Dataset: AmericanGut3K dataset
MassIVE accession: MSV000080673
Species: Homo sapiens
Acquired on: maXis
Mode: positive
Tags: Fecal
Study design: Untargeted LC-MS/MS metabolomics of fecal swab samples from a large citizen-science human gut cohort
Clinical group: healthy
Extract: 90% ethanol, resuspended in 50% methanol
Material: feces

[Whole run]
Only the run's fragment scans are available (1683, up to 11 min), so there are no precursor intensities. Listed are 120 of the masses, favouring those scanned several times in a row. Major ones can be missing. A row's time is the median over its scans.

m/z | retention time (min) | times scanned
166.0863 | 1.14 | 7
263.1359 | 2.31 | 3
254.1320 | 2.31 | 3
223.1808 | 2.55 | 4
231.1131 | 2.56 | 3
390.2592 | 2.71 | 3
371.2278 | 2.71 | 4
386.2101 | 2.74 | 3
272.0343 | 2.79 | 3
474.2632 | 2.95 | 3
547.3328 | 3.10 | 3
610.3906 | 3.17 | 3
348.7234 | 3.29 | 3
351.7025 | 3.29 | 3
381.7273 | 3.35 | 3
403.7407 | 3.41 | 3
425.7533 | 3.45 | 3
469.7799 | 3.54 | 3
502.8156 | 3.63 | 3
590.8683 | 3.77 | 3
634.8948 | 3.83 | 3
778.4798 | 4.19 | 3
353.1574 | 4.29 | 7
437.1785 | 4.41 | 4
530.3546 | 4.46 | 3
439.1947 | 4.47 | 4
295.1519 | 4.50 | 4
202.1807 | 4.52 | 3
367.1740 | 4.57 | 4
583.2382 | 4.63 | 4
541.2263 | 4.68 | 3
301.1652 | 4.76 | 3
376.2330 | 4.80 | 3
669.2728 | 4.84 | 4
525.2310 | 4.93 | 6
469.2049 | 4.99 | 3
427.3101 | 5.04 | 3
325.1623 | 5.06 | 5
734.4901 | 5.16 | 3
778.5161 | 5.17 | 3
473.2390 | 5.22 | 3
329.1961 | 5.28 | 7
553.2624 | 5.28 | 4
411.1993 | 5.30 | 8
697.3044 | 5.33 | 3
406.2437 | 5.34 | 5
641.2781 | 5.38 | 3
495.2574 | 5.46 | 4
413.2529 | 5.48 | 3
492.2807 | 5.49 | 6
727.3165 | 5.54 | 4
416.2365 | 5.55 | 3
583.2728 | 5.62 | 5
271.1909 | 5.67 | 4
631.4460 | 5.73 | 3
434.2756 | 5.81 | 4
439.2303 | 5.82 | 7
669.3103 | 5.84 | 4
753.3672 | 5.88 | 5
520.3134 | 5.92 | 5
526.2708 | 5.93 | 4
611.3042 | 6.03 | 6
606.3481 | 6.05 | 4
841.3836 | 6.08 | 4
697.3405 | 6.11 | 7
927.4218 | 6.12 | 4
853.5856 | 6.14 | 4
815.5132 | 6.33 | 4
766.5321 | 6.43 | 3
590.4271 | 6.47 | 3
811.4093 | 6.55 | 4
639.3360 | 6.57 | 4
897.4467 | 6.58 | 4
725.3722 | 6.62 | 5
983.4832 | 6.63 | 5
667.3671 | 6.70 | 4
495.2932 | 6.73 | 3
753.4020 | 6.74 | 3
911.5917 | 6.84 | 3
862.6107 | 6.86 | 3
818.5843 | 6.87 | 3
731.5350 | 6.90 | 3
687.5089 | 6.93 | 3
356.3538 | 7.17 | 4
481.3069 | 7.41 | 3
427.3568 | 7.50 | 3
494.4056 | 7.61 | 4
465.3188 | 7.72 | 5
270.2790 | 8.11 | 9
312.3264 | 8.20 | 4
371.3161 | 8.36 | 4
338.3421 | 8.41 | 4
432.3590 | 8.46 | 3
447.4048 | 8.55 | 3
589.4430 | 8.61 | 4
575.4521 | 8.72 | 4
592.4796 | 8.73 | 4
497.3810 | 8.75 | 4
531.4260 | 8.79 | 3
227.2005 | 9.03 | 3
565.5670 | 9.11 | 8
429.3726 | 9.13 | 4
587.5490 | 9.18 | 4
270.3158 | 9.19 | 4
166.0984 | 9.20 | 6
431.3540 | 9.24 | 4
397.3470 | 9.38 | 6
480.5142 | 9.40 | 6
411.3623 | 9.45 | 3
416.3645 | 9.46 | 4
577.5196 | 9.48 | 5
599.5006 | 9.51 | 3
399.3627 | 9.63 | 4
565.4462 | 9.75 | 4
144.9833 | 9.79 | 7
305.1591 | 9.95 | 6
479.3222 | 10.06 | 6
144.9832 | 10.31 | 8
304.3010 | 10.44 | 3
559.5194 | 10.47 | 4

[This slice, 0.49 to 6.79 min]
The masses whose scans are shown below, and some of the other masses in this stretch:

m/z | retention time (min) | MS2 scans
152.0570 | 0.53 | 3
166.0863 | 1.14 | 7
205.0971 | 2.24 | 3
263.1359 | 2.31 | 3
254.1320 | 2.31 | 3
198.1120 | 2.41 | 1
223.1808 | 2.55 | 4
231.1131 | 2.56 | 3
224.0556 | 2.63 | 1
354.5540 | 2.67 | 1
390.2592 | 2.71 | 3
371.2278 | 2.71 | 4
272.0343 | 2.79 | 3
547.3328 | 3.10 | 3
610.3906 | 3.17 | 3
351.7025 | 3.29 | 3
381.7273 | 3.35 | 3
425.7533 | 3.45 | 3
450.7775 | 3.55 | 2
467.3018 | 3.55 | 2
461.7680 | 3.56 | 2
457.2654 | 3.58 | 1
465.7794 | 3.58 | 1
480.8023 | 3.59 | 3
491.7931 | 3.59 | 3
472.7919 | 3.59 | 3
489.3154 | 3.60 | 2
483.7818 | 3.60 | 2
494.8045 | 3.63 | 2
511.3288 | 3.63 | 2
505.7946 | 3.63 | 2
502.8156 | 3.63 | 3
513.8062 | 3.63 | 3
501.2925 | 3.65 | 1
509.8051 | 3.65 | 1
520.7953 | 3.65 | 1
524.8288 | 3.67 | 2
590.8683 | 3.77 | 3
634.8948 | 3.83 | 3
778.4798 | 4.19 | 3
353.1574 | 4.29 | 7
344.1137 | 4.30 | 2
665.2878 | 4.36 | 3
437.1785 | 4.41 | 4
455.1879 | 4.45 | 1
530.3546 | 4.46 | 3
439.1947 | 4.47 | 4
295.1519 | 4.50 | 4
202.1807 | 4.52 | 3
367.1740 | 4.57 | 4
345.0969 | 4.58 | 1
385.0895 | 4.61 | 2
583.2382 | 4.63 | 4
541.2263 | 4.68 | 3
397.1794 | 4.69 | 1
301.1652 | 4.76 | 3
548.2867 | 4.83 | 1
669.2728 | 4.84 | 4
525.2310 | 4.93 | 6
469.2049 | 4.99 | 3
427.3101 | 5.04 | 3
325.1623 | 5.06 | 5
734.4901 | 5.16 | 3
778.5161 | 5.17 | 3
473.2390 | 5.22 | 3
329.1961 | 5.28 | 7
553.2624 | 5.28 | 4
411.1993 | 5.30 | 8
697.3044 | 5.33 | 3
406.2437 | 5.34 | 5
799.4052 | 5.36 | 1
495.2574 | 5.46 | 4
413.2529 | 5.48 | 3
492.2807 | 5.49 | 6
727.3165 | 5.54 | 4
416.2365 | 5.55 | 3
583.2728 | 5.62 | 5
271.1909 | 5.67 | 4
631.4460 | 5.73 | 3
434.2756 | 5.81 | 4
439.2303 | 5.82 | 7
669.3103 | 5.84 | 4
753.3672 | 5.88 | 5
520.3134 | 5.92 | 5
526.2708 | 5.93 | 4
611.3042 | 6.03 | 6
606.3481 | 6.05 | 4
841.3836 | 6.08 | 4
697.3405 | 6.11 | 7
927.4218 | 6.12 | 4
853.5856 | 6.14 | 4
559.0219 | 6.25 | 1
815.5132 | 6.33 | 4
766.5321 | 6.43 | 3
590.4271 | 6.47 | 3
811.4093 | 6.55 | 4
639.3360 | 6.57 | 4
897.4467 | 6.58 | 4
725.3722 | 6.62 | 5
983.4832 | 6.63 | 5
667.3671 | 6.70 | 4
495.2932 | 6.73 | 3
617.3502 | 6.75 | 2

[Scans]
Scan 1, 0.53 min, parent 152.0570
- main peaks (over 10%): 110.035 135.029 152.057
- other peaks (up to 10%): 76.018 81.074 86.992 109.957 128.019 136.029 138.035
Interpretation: Ion formula C5H6N5O+; adduct and structure open. Confidence 0.99.
Peaks:
152.057 = precursor
135.029 = C5H3N4O+
110.035 = C4H4N3O+

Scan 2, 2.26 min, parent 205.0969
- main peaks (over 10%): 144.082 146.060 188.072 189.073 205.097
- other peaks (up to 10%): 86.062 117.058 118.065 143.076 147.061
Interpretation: Ion formula C11H13N2O2+; adduct and structure open. A better scan would help confirm this.

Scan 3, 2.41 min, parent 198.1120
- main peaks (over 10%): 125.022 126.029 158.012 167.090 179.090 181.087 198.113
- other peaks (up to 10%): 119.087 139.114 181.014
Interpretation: Ion formula C10H16NO3+; adduct and structure open. Confidence 0.91.
Peaks:
198.113 = precursor
125.022 = C6H5O3+

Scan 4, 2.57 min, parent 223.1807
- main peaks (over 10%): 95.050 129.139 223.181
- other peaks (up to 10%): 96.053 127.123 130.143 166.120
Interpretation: Likely formula C13H22N2O ([M+H]+, ion C13H23N2O+). Confidence 0.99.
Chance of each structure for C13H22N2O [M+H]+:
Nigragillin, CC=CC=CC(=O)N1CC(C)N(C)CC1C, p=0.34
none of these, p=0.66
Peaks:
223.181 = precursor
129.139 = C7H17N2+
95.050 = C6H7O+

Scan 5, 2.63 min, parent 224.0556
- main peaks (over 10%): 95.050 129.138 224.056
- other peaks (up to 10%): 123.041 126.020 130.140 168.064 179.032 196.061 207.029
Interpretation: Mass differences fit NH3 to 207.029. Fragments with one fitting formula: 95.050 C6H7O+.

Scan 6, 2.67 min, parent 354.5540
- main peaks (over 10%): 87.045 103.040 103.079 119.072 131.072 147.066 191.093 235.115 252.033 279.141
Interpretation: Fragments with one fitting formula: 103.040 C4H7O3+.

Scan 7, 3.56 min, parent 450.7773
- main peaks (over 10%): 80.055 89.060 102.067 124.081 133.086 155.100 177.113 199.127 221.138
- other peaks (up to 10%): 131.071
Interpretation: Fragments with one fitting formula: 89.060 C4H9O2+.

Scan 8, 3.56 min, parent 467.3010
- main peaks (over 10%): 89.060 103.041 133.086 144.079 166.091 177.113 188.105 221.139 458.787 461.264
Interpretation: Best ion formula, uncertain: C26H43O7+. A better scan would help confirm this. Confidence 0.89.

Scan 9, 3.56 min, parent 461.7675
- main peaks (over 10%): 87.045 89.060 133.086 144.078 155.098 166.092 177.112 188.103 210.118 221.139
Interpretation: Fragments with one fitting formula: 89.060 C4H9O2+, 87.045 C4H7O2+.

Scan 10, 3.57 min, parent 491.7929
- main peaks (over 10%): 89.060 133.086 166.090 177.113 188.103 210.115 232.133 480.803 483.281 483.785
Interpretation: Fragments with one fitting formula: 89.060 C4H9O2+.

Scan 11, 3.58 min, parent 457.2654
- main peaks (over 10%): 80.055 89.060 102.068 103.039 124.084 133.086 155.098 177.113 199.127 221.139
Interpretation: Best ion formula, uncertain: C20H41O11+. A better scan would help confirm this. Confidence 0.71.
Peaks:
221.139 = C10H21O5+
103.039 = C4H7O3+
89.060 = C4H9O2+

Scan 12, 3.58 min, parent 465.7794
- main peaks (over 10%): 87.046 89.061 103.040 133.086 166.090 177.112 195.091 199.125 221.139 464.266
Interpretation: Fragments with one fitting formula: 103.040 C4H7O3+.

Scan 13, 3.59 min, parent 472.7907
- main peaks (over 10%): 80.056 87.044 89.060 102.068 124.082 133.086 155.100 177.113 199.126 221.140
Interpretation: Fragments with one fitting formula: 89.060 C4H9O2+, 87.044 C4H7O2+.

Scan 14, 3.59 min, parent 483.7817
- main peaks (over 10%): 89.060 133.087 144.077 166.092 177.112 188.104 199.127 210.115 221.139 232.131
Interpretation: Fragments with one fitting formula: 89.060 C4H9O2+.

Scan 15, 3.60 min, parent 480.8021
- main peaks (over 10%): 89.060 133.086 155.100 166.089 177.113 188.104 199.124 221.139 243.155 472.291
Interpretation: Fragments with one fitting formula: 89.060 C4H9O2+.

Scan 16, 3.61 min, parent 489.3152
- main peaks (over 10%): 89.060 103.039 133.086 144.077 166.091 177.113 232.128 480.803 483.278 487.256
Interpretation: Fragments with one fitting formula: 103.039 C4H7O3+, 89.060 C4H9O2+.

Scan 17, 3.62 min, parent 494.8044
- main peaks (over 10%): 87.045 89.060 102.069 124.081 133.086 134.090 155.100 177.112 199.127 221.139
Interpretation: Fragments with one fitting formula: 89.060 C4H9O2+.

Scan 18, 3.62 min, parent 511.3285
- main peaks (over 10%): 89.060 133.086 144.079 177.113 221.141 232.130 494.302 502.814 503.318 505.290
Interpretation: Best ion formula, uncertain: C28H47O8+. A better scan would help confirm this. Confidence 0.71.

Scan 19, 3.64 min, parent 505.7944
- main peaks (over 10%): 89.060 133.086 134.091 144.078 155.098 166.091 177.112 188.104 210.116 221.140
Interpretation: Fragments with one fitting formula: 89.060 C4H9O2+.

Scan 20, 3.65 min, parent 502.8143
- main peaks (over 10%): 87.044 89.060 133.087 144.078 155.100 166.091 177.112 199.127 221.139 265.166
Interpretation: Fragments with one fitting formula: 89.060 C4H9O2+, 87.044 C4H7O2+.

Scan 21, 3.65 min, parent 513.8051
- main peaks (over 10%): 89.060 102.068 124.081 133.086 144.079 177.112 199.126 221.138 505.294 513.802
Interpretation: Fragments with one fitting formula: 89.060 C4H9O2+.

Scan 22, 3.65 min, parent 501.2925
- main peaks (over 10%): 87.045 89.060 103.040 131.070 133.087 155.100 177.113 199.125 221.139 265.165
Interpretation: Best ion formula, uncertain: C22H45O12+. A better scan would help confirm this. Confidence 0.89.
Peaks:
265.165 = C12H25O6+
221.139 = C10H21O5+
131.070 = C6H11O3+
89.060 = C4H9O2+
87.045 = C4H7O2+

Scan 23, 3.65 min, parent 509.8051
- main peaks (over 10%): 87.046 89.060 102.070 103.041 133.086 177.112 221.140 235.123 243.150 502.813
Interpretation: Fragments with one fitting formula: 89.060 C4H9O2+.

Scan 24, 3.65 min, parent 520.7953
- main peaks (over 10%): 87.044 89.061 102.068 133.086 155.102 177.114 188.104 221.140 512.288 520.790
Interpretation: Fragments with one fitting formula: 87.044 C4H7O2+.

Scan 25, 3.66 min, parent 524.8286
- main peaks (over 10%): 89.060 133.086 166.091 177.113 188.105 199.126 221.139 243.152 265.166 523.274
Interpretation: Fragments with one fitting formula: 89.060 C4H9O2+.

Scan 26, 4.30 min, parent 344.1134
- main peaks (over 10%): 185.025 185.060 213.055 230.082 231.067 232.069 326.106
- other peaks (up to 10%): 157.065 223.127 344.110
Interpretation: Best ion formula, uncertain: C18H18NO6+. A better scan would help confirm this. Confidence 0.55.
Peaks:
344.110 = precursor
231.067 = C16H9NO+•
230.082 = C13H12NO3+
213.055 = C13H9O3+
185.060 = C12H9O2+
157.065 = C11H9O+

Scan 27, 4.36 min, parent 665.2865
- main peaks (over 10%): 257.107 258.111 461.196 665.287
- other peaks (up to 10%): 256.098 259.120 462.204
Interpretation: Best ion formula, uncertain: C40H37N6O4+. Confidence 0.58.
Chance of each structure for C40H36N6O4 [M+H]+:
Asperazine, O=C1NC(Cc2c[nH]c3c(C45CC6C(=O)NC(Cc7ccccc7)C(=O)N6C4Nc4ccccc45)cccc23)C(=O)NC1Cc1ccccc1, p=0.16
Luchunazine D, O=C1NC(Cc2c(-c3cccc4c(CC5NC(=O)C(Cc6ccccc6)NC5=O)c[nH]c34)[nH]c3ccccc23)C(=O)NC1Cc1ccccc1, p=0.14
O=C1NC(Cc2c[nH]c3c(-n4cc(CC5NC(=O)C(Cc6ccccc6)NC5=O)c5ccccc54)cccc23)C(=O)NC1Cc1ccccc1 (in silico), p=0.03
none of these, p=0.67
Peaks:
665.287 = precursor
462.204 = C31H28NO3+
461.196 = C29H25N4O2+
257.107 = C18H13N2+

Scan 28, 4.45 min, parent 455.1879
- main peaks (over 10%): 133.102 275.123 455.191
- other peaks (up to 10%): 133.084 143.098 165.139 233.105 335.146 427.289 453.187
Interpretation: Best ion formula, uncertain: C20H32NaO10+. Another ion of the same compound would help confirm this.

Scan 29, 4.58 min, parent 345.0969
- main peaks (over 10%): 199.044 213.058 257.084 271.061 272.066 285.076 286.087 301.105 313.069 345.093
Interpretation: Tentatively Trypacidin, COC(=O)C1=CC(=O)C=C(OC)C12Oc1cc(C)cc(OC)c1C2=O (C18H16O7, [M+H]+).

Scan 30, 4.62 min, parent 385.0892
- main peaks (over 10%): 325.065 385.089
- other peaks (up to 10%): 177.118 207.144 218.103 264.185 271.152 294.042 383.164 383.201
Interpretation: Best ion formula, uncertain: C18H18NaO8+.

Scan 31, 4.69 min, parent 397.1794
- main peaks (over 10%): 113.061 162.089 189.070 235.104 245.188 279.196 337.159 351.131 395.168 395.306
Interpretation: Mass differences fit C2H4O2 to 337.159.

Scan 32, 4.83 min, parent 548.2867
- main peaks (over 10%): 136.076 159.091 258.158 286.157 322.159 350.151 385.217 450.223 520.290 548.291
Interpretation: Mass differences fit CO to 520.290. Fragments with one fitting formula: 159.091 C10H11N2+, 136.076 C8H10NO+.

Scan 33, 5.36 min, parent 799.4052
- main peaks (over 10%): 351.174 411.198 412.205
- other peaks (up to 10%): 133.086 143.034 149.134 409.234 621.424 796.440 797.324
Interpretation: Likely formula C19H32O8 ([2M+Na]+, ion C38H64NaO16+). Another ion of the same compound would help confirm this. Confidence 0.78.
Peaks:
351.174 = C26H23O+

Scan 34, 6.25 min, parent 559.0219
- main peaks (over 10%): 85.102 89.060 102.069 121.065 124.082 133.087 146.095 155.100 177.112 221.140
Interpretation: Fragments with one fitting formula: 121.065 C8H9O+, 89.060 C4H9O2+, 85.102 C6H13+.

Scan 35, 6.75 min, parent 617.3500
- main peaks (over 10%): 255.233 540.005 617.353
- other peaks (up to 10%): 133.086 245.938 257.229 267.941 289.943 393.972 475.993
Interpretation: Not annotated.

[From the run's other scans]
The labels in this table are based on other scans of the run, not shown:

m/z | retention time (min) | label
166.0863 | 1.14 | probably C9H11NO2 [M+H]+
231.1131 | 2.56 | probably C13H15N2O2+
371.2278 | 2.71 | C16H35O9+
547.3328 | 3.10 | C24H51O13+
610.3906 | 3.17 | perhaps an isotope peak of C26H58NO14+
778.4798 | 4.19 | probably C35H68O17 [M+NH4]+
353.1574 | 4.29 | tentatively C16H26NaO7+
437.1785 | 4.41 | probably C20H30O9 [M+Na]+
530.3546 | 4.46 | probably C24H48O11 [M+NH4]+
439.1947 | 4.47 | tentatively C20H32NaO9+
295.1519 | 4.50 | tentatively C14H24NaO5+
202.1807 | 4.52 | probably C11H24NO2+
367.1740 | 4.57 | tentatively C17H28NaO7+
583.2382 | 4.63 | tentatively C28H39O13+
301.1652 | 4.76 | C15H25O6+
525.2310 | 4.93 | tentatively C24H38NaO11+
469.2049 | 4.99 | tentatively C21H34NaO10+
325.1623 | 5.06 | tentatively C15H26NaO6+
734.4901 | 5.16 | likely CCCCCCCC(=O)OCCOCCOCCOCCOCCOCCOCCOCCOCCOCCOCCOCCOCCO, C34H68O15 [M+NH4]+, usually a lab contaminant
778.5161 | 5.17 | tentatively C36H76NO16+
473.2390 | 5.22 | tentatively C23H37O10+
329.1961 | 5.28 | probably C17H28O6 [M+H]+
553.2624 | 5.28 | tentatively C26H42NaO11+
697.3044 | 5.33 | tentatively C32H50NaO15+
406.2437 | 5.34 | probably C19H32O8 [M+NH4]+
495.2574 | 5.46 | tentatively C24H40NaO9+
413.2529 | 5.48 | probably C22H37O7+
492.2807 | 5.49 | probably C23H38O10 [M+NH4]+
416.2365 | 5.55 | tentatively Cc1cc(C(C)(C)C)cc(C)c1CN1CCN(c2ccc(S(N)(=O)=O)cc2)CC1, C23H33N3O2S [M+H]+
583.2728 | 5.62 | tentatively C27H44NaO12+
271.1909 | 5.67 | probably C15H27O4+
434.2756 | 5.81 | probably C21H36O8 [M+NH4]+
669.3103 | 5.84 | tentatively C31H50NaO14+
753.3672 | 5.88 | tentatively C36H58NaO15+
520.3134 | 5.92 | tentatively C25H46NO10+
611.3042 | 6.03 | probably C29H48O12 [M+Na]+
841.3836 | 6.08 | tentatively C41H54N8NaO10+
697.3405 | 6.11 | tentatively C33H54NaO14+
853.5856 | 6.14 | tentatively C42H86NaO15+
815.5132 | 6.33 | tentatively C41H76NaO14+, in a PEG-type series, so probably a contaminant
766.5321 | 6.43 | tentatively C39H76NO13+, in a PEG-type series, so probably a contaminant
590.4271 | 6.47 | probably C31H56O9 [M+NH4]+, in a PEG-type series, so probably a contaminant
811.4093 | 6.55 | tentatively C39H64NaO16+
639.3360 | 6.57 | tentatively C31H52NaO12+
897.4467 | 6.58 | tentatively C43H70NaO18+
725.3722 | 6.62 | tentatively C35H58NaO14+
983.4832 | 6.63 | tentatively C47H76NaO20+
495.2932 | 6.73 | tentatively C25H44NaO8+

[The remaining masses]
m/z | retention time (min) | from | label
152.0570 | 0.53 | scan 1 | C5H6N5O+
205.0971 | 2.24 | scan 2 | probably C11H13N2O2+
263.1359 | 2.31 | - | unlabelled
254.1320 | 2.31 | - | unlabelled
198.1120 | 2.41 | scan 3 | C10H16NO3+
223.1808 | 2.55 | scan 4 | probably C13H22N2O [M+H]+
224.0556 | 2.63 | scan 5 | unlabelled
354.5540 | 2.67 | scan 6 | unlabelled
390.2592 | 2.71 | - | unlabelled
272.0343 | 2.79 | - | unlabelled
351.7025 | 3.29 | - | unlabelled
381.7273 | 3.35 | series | probably an ethoxylated polymer, one of a series with steps of C2H4O
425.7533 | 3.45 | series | probably an ethoxylated polymer, one of a series with steps of C2H4O
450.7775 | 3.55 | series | probably an ethoxylated polymer, one of a series with steps of C2H4O
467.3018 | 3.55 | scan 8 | tentatively C26H43O7+, in a PEG-type series, so probably a contaminant
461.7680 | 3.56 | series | probably an ethoxylated polymer, one of a series with steps of C2H4O
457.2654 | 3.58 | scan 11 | tentatively C20H41O11+, in a PEG-type series, so probably a contaminant
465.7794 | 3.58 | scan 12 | unlabelled
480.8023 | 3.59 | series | probably an ethoxylated polymer, one of a series with steps of C2H4O
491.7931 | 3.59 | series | probably an ethoxylated polymer, one of a series with steps of C2H4O
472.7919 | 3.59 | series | probably an ethoxylated polymer, one of a series with steps of C2H4O
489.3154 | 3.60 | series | probably an ethoxylated polymer, one of a series with steps of C2H4O
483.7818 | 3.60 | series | probably an ethoxylated polymer, one of a series with steps of C2H4O
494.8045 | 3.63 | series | probably an ethoxylated polymer, one of a series with steps of C2H4O
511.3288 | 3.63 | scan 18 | tentatively C28H47O8+, in a PEG-type series, so probably a contaminant
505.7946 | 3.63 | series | probably an ethoxylated polymer, one of a series with steps of C2H4O
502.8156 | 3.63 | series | probably an ethoxylated polymer, one of a series with steps of C2H4O
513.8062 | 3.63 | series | probably an ethoxylated polymer, one of a series with steps of C2H4O
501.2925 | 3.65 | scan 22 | tentatively C22H45O12+
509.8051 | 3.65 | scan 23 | unlabelled
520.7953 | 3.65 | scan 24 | unlabelled
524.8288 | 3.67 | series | probably an ethoxylated polymer, one of a series with steps of C2H4O
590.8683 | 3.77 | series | probably an ethoxylated polymer, one of a series with steps of C2H4O
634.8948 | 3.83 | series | probably an ethoxylated polymer, one of a series with steps of C2H4O
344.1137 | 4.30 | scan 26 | tentatively C18H18NO6+
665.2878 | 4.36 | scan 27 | tentatively C40H37N6O4+
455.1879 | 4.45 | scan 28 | tentatively C20H32NaO10+
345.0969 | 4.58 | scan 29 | tentatively Trypacidin, C18H16O7 [M+H]+
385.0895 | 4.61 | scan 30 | tentatively C18H18NaO8+
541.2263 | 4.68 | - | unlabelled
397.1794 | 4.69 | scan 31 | unlabelled
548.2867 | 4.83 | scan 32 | unlabelled
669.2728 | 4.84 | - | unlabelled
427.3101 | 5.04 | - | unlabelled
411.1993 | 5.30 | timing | probably [M+Na]+ of the molecule that gives 406.2437 (C19H32O8)
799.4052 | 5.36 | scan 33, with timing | probably [2M+Na]+ of the molecule that gives 406.2437 (C19H32O8)
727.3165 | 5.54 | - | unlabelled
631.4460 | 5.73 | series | probably an ethoxylated polymer, one of a series with steps of C2H4O
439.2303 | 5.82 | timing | probably [M+Na]+ of the molecule that gives 434.2756 (C21H36O8)
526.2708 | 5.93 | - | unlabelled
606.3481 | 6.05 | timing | probably [M+NH4]+ of the molecule that gives 611.3042 (C29H48O12)
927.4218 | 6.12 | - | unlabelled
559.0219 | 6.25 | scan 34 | unlabelled
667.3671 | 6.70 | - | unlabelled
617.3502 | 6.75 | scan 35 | unlabelled

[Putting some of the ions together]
- At 5.34 min, 3 masses probably come from one molecule, C19H32O8: 406.2437 [M+NH4]+, 411.1993 [M+Na]+ and 799.4052 [2M+Na]+.
- At 5.81 min, 2 masses probably come from one molecule, C21H36O8: 434.2756 [M+NH4]+ and 439.2303 [M+Na]+.
- At 6.03 min, 2 masses probably come from one molecule, C29H48O12: 611.3042 [M+Na]+ and 606.3481 [M+NH4]+.